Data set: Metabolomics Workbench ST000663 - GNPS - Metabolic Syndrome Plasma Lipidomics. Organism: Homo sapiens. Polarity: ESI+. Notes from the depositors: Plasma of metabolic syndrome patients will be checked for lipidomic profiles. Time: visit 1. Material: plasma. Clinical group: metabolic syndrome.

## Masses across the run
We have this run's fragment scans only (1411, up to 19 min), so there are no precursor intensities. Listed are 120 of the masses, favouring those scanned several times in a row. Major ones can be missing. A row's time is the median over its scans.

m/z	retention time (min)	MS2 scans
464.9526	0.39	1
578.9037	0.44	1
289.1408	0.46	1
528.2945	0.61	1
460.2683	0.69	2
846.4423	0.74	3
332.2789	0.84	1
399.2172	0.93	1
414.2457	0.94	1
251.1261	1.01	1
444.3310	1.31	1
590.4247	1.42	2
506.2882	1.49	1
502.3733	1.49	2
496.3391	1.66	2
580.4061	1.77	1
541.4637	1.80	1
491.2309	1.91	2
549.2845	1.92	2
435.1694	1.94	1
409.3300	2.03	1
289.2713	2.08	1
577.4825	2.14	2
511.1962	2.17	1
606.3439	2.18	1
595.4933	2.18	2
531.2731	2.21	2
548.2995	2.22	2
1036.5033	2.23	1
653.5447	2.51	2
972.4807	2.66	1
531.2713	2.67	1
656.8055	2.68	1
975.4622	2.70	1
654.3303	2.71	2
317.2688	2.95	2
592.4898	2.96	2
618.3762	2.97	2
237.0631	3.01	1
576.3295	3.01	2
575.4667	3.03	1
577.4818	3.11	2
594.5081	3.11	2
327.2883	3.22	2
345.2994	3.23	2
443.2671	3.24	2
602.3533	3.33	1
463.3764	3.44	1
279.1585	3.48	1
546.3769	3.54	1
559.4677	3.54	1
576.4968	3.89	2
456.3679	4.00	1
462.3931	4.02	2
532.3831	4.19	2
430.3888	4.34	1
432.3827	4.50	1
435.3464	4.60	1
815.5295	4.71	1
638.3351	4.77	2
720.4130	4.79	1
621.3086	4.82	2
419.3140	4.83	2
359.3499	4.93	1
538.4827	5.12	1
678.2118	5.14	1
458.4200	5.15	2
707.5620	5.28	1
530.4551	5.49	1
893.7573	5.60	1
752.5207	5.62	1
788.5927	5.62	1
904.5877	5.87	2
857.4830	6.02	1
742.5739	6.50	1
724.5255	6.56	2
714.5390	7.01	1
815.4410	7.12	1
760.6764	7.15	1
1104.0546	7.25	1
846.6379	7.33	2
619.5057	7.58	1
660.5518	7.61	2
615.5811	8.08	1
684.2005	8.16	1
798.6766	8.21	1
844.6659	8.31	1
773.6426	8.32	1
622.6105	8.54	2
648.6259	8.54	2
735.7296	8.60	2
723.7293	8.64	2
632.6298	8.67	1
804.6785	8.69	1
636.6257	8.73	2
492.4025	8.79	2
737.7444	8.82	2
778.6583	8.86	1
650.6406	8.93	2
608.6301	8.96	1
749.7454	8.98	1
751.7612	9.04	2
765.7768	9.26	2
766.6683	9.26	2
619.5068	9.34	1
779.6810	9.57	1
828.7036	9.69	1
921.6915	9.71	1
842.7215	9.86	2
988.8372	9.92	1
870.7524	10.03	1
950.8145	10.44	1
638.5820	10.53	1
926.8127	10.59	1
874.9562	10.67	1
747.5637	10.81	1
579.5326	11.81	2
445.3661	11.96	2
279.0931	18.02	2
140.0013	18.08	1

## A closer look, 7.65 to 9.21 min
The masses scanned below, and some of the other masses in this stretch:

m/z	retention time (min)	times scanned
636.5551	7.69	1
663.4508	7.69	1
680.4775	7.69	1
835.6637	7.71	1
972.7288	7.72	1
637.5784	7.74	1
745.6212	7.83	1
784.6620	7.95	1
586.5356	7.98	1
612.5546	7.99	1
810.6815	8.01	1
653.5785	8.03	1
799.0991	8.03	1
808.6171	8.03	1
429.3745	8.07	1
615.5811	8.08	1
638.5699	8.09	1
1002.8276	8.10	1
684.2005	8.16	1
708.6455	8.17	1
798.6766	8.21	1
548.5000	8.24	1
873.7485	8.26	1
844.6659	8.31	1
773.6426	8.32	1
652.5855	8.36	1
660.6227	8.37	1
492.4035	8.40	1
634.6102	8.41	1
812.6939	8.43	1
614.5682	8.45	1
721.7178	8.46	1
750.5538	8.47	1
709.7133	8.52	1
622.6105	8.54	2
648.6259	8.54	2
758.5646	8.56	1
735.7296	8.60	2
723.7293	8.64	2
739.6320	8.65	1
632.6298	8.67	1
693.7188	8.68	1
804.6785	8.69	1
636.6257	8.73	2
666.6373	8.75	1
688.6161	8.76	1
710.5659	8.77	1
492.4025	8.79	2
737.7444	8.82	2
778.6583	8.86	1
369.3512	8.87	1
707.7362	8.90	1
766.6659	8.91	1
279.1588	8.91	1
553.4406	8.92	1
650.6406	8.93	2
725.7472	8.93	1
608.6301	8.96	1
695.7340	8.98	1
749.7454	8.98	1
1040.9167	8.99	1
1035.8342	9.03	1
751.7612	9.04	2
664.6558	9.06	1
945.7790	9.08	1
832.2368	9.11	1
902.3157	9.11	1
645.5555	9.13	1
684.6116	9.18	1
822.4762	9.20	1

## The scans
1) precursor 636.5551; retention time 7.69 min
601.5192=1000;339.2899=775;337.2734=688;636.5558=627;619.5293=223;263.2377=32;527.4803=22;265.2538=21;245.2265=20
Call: Level 3: DG 18:1_18:2 | C39H70O5 | [M+NH4]+. Chain lengths come from the fragments; sn-positions and double-bond positions are open.
Annotated peaks: 337.2734 C21H37O3+ | 339.2899 C21H39O3+ | 601.5192 C39H69O4+ (H2O + NH3 lost) | 619.5293 C39H71O5+ (NH3 lost) | 636.5558 C39H74NO5+ (precursor)

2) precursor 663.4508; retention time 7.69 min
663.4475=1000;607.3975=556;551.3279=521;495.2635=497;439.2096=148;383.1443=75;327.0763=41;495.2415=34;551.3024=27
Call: C42H64O4P+ fits the precursor's mass; [M+H]+ of C42H63O4P. Structure not assigned.
Annotated peaks: 327.0763 C18H16O4P+ | 495.2635 C30H40O4P+ | 551.3279 C34H48O4P+ | 663.4475 C42H64O4P+ (precursor)

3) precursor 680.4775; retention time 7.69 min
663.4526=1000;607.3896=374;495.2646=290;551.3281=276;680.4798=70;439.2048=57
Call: Elutes with scan 2, and together they fit one molecule, C42H63O4P, as [M+H]+ there and [M+NH4]+ here. [M+NH4]+ of C42H63O4P; probably Tris(2,4-di-tert-butylphenyl)phosphate, CC(C)(C)c1ccc(OP(=O)(Oc2ccc(C(C)(C)C)cc2C(C)(C)C)Oc2ccc(C(C)(C)C)cc2C(C)(C)C)c(C(C)(C)C)c1 or a near isomer. (p = 0.78). Likely class: Organic phosphoric acids and derivatives.
Chance of each structure for C42H63O4P [M+NH4]+: Tris(2,4-di-tert-butylphenyl)phosphate, CC(C)(C)c1ccc(OP(=O)(Oc2ccc(C(C)(C)C)cc2C(C)(C)C)Oc2ccc(C(C)(C)C)cc2C(C)(C)C)c(C(C)(C)C)c1: 0.39 | tris(3,5-ditert-butylphenyl) phosphate, CC(C)(C)c1cc(OP(=O)(Oc2cc(C(C)(C)C)cc(C(C)(C)C)c2)Oc2cc(C(C)(C)C)cc(C(C)(C)C)c2)cc(C(C)(C)C)c1: 0.04 | something else: 0.57
Annotated peaks: 439.2048 C26H32O4P+ | 495.2646 C30H40O4P+ | 551.3281 C34H48O4P+ | 607.3896 C38H56O4P+ (C4H11N lost) | 663.4526 C42H64O4P+ (NH3 lost) | 680.4798 C42H67NO4P+ (precursor)

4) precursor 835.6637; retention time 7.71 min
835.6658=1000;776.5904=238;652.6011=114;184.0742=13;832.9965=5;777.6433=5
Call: [M+Na]+ of SM 42:2;O2, C47H93N2O6P. (p = 0.95).
Annotated peaks: 776.5904 C44H84NNaO6P+ (C3H9N lost) | 835.6658 C47H93N2NaO6P+ (precursor)

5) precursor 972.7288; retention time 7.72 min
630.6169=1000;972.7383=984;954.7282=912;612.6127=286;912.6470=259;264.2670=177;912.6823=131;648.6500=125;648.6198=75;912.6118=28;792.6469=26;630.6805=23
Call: C54H101NO13, [M+H]+: Hex2Cer 18:1;O2/24:1 or an isomer (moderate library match). Double-bond positions are not determined. Compound class: dihexosylceramide.
Annotated peaks: 612.6127 C42H78NO+ | 630.6169 C42H80NO2+ | 954.7282 C54H100NO12+ (H2O lost) | 972.7383 C54H102NO13+ (precursor)

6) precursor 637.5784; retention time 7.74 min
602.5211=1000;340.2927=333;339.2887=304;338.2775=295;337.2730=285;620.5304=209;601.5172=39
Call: Best ion formula, uncertain: C40H77O5+. A better scan would help confirm this.

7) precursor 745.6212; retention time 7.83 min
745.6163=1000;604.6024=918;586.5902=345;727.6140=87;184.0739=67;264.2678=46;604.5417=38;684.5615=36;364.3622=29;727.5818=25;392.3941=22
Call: Losses from the precursor: C2H8NO4P to 604.6024. Ranked ion formulas (unconfirmed): C42H86N2O6P+ 0.70. If right, neutral C42H85N2O6P, [M+H]+. Under C42H86N2O6P+: peaks explained: 727.6140 C42H84N2O5P+, 604.6024 C40H78NO2+, 604.5417 C35H75NO4P+, 586.5902 C40H76NO+, 264.2678 C18H34N+, 184.0739 C5H15NO4P+.

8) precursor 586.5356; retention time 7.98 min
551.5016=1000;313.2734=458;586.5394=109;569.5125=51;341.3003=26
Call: The fragments point to diacylglycerol: DG 16:0_16:0, C35H68O5, [M+NH4]+. Branching and the place of the chain on the backbone are not determined.
Annotated peaks: 313.2734 C19H37O3+ | 551.5016 C35H67O4+ (H2O + NH3 lost) | 569.5125 C35H69O5+ (NH3 lost) | 586.5394 C35H72NO5+ (precursor)

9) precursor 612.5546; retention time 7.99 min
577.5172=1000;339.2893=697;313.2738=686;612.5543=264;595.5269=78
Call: The fragments point to diacylglycerol: DG 16:0_18:1, C37H70O5, [M+NH4]+.
Annotated peaks: 313.2738 C19H37O3+ | 339.2893 C21H39O3+ | 577.5172 C37H69O4+ (H2O + NH3 lost) | 595.5269 C37H71O5+ (NH3 lost) | 612.5543 C37H74NO5+ (precursor)

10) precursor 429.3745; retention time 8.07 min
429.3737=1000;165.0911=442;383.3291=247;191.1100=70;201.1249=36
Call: Best ion formula, uncertain: C29H49O2+. A better scan would help confirm this. (p = 0.70).
Annotated peaks: 165.0911 C10H13O2+ | 383.3291 C27H43O+ (C2H6O lost) | 429.3737 C29H49O2+ (precursor)

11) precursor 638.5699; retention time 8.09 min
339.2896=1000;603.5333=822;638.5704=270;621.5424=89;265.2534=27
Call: diacylglycerol; DG 18:1_18:1; C39H72O5; [M+NH4]+.
Annotated peaks: 339.2896 C21H39O3+ | 603.5333 C39H71O4+ (H2O + NH3 lost) | 621.5424 C39H73O5+ (NH3 lost) | 638.5704 C39H76NO5+ (precursor)

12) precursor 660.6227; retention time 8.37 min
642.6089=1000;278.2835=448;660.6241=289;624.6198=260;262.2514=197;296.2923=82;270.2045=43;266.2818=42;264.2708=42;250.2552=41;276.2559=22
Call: Best ion formula, uncertain: C43H82NO3+. A better scan would help confirm this.

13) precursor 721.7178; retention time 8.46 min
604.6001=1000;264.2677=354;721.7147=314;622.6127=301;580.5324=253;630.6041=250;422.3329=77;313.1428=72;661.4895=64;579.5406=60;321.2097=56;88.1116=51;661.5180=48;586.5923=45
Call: Low-mass fragments fit 88.1116 C5H14N+. Ranked ion formulas (unconfirmed): C46H93N2O3+ 0.17.

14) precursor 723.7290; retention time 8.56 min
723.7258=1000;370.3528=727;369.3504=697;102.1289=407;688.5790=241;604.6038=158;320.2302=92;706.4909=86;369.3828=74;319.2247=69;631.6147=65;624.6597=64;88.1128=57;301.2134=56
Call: Low-mass fragments fit 102.1289 C6H16N+, 88.1128 C5H14N+.

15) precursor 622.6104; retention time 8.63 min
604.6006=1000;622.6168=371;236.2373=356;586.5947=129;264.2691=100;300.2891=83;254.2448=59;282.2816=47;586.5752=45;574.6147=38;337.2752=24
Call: A weak lead: Cer 40:1;O2, C40H79NO3, [M+H]+. (p = 0.55).
Annotated peaks: 236.2373 C16H30N+ | 264.2691 C18H34N+ | 282.2816 C18H36NO+ | 300.2891 C18H38NO2+ | 586.5947 C40H76NO+ (2 H2O lost) | 604.6006 C40H78NO2+ (H2O lost) | 622.6168 C40H80NO3+ (precursor)

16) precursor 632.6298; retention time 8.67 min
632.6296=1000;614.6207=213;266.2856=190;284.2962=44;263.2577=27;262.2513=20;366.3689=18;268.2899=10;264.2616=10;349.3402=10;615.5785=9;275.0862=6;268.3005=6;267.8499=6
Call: Losses from the precursor: H2O to 614.6207. Ranked ion formulas (unconfirmed): C42H82NO2+ 0.90; C40H83NNaO2+ 0.09. Under C42H82NO2+: fragment formulas: 614.6207 C42H80NO+, 284.2962 C18H38NO+, 266.2856 C18H36N+.

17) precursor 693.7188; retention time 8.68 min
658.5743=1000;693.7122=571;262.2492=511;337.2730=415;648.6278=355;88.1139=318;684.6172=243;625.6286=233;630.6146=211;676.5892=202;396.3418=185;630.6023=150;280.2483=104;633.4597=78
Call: Likely inorganic or metal-containing ion. A better scan would help confirm this. (p = 0.78)

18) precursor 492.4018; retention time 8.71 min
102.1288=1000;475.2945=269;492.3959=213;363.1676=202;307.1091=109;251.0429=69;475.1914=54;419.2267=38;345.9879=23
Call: Low-mass fragments fit 102.1288 C6H16N+. Ranked ion formulas (unconfirmed): C30H54NO4+ 0.16.

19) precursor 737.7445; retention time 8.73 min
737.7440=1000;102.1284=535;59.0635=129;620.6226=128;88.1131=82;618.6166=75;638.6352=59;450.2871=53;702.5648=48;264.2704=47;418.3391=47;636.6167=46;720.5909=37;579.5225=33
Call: Low-mass fragments fit 102.1284 C6H16N+, 88.1131 C5H14N+. Ranked ion formulas (unconfirmed): C47H97N2O3+ 0.36.

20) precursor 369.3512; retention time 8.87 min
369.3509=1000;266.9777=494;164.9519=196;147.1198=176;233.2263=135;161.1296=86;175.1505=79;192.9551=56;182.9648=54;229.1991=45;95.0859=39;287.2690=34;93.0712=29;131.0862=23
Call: Ion formula C27H45+; adduct and structure open. A better scan would help confirm this.

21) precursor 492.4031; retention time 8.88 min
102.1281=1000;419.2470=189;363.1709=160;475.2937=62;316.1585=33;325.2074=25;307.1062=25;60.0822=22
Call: Low-mass fragments fit 102.1281 C6H16N+. Ranked ion formulas (unconfirmed): C30H54NO4+ 0.08.

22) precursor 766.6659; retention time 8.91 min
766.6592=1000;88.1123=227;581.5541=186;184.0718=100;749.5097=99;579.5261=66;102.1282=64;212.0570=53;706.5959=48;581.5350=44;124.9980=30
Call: Low-mass fragments fit 102.1282 C6H16N+, 88.1123 C5H14N+.

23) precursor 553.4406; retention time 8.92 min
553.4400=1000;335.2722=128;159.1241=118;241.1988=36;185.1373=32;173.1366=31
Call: Best ion formula, uncertain: C40H57O+. A better scan would help confirm this.

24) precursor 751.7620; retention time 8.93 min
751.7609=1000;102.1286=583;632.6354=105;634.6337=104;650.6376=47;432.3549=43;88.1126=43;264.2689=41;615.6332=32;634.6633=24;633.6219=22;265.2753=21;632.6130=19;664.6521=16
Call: Low-mass fragments fit 102.1286 C6H16N+, 88.1126 C5H14N+. Ranked ion formulas (unconfirmed): C48H99N2O3+ 0.15.

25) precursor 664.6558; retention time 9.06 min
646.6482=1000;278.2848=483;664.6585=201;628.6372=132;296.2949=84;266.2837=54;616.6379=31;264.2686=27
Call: Likely formula C43H85NO3 ([M+H]+, ion C43H86NO3+). (p = 0.99). Likely class: Sphingolipids.
Annotated peaks: 266.2837 C18H36N+ | 278.2848 C19H36N+ | 296.2949 C19H38NO+ | 628.6372 C43H82NO+ (2 H2O lost) | 646.6482 C43H84NO2+ (H2O lost) | 664.6585 C43H86NO3+ (precursor)

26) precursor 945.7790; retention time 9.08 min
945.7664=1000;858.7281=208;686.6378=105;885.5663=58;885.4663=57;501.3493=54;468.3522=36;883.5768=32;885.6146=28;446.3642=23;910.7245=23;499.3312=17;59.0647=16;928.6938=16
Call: Best ion formula, uncertain: C57H105N2O8+. This ion alone may not settle the call. (p = 0.65).
Annotated peaks: 446.3642 C28H48NO3+ | 468.3522 C23H50NO8+ | 499.3312 C33H43N2O2+ | 686.6378 C44H82N2O3+•

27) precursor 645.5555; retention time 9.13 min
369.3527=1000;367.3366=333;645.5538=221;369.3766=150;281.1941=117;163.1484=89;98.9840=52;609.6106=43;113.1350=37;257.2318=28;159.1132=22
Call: A weak lead: CE 18:4, C45H72O2, [M+H]+. (p = 0.56).
Annotated peaks: 163.1484 C12H19+ | 367.3366 C27H43+ | 369.3527 C27H45+

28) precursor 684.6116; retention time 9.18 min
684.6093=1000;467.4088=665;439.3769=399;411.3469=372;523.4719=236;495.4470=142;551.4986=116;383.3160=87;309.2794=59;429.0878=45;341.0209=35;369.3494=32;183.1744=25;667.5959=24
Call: Lipid: TG 38:0 (C41H78O6, [M+NH4]+).
Annotated peaks: 309.2794 C20H37O2+ | 383.3160 C23H43O4+ | 411.3469 C25H47O4+ | 439.3769 C27H51O4+ | 467.4088 C29H55O4+ | 523.4719 C33H63O4+ | 684.6093 C41H82NO6+ (precursor)

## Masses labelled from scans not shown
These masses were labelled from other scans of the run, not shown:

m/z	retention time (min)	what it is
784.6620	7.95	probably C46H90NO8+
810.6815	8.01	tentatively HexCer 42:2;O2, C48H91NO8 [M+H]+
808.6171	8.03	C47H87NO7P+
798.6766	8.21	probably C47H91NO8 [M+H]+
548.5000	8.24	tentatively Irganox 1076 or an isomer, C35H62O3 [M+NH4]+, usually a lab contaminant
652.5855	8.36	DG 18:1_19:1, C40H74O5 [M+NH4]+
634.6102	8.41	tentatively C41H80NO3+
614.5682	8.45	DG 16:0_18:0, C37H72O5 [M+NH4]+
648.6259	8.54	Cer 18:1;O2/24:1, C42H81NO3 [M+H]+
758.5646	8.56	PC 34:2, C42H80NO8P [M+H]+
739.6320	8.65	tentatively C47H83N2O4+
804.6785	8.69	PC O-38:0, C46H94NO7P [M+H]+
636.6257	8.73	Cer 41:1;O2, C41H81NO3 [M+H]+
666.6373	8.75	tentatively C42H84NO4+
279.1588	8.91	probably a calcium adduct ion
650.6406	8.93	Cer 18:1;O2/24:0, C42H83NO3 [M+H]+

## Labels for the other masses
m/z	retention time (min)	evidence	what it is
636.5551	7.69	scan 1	DG 18:1_18:2, C39H70O5 [M+NH4]+
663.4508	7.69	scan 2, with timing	probably [M+H]+ of the molecule that gives 680.4775 (likely Tris(2,4-di-tert-butylphenyl)phosphate or an isomer), usually a lab contaminant
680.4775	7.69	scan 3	likely Tris(2,4-di-tert-butylphenyl)phosphate or an isomer, C42H63O4P [M+NH4]+, usually a lab contaminant
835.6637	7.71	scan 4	SM 42:2;O2, C47H93N2O6P [M+Na]+
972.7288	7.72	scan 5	tentatively Hex2Cer 18:1;O2/24:1 or an isomer, C54H101NO13 [M+H]+
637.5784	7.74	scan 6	tentatively C40H77O5+
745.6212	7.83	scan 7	unassigned
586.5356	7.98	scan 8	DG 16:0_16:0, C35H68O5 [M+NH4]+
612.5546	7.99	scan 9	DG 16:0_18:1, C37H70O5 [M+NH4]+
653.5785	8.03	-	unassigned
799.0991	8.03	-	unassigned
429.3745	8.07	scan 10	tentatively C29H49O2+
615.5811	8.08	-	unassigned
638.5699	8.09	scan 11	DG 18:1_18:1, C39H72O5 [M+NH4]+
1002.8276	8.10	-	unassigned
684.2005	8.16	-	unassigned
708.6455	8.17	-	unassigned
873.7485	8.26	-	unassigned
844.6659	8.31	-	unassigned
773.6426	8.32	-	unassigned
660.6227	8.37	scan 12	tentatively C43H82NO3+
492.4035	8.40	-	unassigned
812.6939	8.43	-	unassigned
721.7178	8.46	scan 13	unassigned
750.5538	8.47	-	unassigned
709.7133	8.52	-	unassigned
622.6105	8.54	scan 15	tentatively Cer 40:1;O2, C40H79NO3 [M+H]+
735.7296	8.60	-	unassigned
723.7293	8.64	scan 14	unassigned
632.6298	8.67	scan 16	unassigned
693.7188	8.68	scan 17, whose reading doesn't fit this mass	unassigned
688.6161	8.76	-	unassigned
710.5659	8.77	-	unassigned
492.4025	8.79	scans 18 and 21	unassigned
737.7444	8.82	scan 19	unassigned
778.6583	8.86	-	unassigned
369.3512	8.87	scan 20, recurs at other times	probably C27H45+ (perhaps background, or a peak's tail)
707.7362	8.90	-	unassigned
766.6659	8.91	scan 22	unassigned
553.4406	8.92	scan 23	tentatively C40H57O+
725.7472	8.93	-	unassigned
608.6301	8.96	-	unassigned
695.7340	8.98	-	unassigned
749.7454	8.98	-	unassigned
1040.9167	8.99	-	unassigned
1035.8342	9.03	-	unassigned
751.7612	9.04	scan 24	unassigned
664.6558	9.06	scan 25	probably C43H85NO3 [M+H]+
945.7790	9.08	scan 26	tentatively C57H105N2O8+
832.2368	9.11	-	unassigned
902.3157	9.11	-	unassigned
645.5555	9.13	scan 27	tentatively CE 18:4, C45H72O2 [M+H]+
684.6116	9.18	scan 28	TG 38:0, C41H78O6 [M+NH4]+
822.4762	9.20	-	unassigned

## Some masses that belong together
- At 7.69 min, 2 masses probably come from one molecule, likely Tris(2,4-di-tert-butylphenyl)phosphate or an isomer (C42H63O4P), usually a lab contaminant: 680.4775 [M+NH4]+ and 663.4508 [M+H]+.